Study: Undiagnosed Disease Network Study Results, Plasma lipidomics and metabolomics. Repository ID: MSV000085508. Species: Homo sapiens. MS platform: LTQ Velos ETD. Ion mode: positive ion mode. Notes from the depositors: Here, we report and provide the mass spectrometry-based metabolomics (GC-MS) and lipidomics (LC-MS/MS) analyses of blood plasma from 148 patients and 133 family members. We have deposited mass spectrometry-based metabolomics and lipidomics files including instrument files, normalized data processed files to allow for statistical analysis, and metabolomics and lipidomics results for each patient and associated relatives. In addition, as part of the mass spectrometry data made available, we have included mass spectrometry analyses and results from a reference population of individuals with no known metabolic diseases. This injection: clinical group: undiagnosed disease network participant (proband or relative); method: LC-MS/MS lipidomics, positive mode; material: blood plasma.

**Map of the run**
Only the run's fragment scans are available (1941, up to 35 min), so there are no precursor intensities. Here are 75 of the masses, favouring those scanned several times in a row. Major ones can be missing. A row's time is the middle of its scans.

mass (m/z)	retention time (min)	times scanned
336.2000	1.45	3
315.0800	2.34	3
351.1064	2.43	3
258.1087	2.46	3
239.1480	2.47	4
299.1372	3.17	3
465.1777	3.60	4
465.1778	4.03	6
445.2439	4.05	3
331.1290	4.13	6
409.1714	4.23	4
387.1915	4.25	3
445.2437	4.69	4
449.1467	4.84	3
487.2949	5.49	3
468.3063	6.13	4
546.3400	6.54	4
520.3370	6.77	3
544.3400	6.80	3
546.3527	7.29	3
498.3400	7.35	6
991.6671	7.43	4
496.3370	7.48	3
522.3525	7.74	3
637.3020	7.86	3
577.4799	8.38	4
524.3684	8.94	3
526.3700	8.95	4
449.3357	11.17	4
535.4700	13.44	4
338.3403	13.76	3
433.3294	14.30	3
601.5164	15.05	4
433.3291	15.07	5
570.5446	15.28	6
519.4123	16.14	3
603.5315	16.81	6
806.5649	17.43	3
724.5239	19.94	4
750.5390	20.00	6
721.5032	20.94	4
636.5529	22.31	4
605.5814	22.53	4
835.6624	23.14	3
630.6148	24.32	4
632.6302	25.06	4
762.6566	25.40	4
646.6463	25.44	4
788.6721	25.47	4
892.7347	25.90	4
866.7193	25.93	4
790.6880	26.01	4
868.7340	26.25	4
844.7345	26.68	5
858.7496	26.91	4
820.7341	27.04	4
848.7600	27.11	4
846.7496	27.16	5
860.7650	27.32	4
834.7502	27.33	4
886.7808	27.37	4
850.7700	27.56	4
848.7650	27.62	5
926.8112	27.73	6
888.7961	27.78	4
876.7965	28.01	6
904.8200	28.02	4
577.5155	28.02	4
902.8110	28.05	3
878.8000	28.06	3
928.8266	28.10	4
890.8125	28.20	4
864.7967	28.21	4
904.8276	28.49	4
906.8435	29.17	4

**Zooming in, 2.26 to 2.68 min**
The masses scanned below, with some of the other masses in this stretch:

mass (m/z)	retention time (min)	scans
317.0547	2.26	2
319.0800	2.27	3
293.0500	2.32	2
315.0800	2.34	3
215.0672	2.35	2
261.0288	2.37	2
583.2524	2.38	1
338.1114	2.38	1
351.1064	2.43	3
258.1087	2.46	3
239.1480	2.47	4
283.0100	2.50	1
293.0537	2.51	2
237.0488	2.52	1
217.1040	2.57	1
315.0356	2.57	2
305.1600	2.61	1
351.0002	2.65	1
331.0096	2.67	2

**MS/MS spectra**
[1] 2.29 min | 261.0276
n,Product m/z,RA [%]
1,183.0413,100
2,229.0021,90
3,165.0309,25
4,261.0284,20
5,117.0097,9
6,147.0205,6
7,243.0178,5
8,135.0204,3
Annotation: Likely metal adduct ion. Confidence 0.72.

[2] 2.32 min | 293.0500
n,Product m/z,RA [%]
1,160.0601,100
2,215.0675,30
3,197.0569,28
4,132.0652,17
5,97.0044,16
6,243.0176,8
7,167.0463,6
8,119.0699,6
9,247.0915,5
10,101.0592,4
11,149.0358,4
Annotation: By mass alone: 119.0699 C5H11O3+.

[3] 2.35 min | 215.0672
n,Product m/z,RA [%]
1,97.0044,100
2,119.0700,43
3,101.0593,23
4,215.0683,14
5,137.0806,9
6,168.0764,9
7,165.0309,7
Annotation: Tentative composition C6H16O6P+. Confidence 0.68. Likely class: Organic phosphonic acids and derivatives.
Peak assignments: m/z 97.0044 CH6O3P+; m/z 101.0593 C5H9O2+; m/z 119.0700 C5H11O3+ loss of CH5O3P; m/z 165.0309 C5H10O4P+; m/z 215.0683 C6H16O6P+ (precursor)

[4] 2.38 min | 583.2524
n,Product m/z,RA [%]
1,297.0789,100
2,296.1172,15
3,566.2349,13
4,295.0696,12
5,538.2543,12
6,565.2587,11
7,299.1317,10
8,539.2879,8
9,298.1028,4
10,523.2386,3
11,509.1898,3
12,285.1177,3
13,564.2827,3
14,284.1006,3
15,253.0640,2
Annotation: Tentative composition C33H35N4O6+. This scan alone may not settle the call.

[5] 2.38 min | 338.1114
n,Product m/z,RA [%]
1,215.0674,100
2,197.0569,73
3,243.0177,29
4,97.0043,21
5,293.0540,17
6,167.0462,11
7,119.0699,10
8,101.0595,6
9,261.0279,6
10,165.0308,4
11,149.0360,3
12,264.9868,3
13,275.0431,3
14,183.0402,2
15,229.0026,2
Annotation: Losses from the precursor: C2H7N to 293.0540. By mass alone: 119.0699 C5H11O3+, 101.0595 C5H9O2+.

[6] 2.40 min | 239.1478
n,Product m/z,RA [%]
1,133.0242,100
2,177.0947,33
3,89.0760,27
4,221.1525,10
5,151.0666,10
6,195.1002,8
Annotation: Composition C10H23O6+; not identified further. This scan alone may not settle the call. Some main peaks are unassigned, so the spectrum may be mixed.

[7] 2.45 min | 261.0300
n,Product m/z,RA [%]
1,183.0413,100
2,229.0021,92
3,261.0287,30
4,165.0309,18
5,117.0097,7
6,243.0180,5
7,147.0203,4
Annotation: Likely metal adduct ion. Confidence 0.72.

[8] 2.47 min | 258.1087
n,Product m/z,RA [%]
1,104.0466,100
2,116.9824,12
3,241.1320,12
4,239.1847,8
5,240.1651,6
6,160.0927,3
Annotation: Tentative composition C13H17NNaO3+. Confidence 0.61.
Peak assignments: m/z 104.0466 C5H7NNa+; m/z 116.9824 C4NNaO2+•

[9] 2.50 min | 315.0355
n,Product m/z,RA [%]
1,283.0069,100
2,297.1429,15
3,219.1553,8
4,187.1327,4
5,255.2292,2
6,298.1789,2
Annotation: Likely inorganic or metal-containing ion. This scan alone may not settle the call. Confidence 0.76.

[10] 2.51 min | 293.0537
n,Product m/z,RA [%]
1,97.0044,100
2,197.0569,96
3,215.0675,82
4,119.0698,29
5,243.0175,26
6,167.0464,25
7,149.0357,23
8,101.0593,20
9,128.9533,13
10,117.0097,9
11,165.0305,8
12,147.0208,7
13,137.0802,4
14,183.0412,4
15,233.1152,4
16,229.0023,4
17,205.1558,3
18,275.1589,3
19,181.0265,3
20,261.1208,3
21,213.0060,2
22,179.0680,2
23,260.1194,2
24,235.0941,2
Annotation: Likely inorganic or metal-containing ion. This scan alone may not settle the call. Confidence 0.78.

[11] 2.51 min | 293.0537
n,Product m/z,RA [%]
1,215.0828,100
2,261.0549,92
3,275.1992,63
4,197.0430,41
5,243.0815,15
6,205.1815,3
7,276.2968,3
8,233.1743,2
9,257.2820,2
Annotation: Likely inorganic or metal-containing ion. This scan alone may not settle the call. Confidence 0.78.

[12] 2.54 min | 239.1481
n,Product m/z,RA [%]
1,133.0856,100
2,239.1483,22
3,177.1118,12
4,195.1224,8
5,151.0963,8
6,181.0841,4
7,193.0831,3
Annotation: [M+H]+ of C10H22O6, probably pentaethylene glycol, OCCOCCOCCOCCOCCO. Confidence 0.87. Likely class: Organooxygen compounds.
Peak assignments: m/z 133.0856 C6H13O3+ (piece *CCOCCOCCO); m/z 151.0963 C6H15O4+ (piece *OCCOCCOCCO); m/z 177.1118 C8H17O4+ (piece *CCOCCOCCOCCO); m/z 195.1224 C8H19O5+ loss of C2H4O; m/z 239.1483 C10H23O6+ (precursor)
Possible structures for C10H22O6 [M+H]+ (probability): pentaethylene glycol, OCCOCCOCCOCCOCCO, p=0.87; none of these, p=0.13

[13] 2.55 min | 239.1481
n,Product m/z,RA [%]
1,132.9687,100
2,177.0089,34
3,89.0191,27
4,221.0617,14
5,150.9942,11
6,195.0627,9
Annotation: Composition C10H23O6+; not identified further. This scan alone may not settle the call. Some main peaks are unassigned, so the spectrum may be mixed.

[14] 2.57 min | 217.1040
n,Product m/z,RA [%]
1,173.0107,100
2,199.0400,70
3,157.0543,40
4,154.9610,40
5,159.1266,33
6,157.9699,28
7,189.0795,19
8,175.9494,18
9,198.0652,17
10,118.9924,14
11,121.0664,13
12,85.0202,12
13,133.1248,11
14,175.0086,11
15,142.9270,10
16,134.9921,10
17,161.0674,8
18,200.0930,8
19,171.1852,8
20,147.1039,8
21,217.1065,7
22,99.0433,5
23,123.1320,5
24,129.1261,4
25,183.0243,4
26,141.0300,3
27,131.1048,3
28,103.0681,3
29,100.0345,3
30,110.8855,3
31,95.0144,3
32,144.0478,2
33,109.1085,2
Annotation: Not annotated.

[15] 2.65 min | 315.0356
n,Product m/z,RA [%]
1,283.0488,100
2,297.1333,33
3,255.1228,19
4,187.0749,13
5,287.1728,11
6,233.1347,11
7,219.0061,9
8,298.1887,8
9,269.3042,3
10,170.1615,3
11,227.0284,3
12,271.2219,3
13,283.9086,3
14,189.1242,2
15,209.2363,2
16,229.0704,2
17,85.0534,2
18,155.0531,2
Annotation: Likely inorganic or metal-containing ion. This scan alone may not settle the call. Confidence 0.78.

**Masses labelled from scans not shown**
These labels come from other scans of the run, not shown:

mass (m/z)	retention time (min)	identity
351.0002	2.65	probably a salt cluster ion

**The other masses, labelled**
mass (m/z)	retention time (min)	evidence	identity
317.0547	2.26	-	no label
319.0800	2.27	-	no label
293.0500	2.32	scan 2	no label
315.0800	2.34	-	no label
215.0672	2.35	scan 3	tentatively C6H16O6P+
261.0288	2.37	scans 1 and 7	probably a metal adduct ion
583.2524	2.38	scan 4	tentatively C33H35N4O6+
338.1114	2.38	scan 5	no label
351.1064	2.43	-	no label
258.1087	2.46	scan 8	tentatively C13H17NNaO3+
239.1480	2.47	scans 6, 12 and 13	likely pentaethylene glycol, C10H22O6 [M+H]+, usually a lab contaminant
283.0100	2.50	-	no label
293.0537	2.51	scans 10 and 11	probably an inorganic or metal-containing ion
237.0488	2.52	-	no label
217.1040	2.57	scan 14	no label
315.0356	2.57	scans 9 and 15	probably an inorganic or metal-containing ion
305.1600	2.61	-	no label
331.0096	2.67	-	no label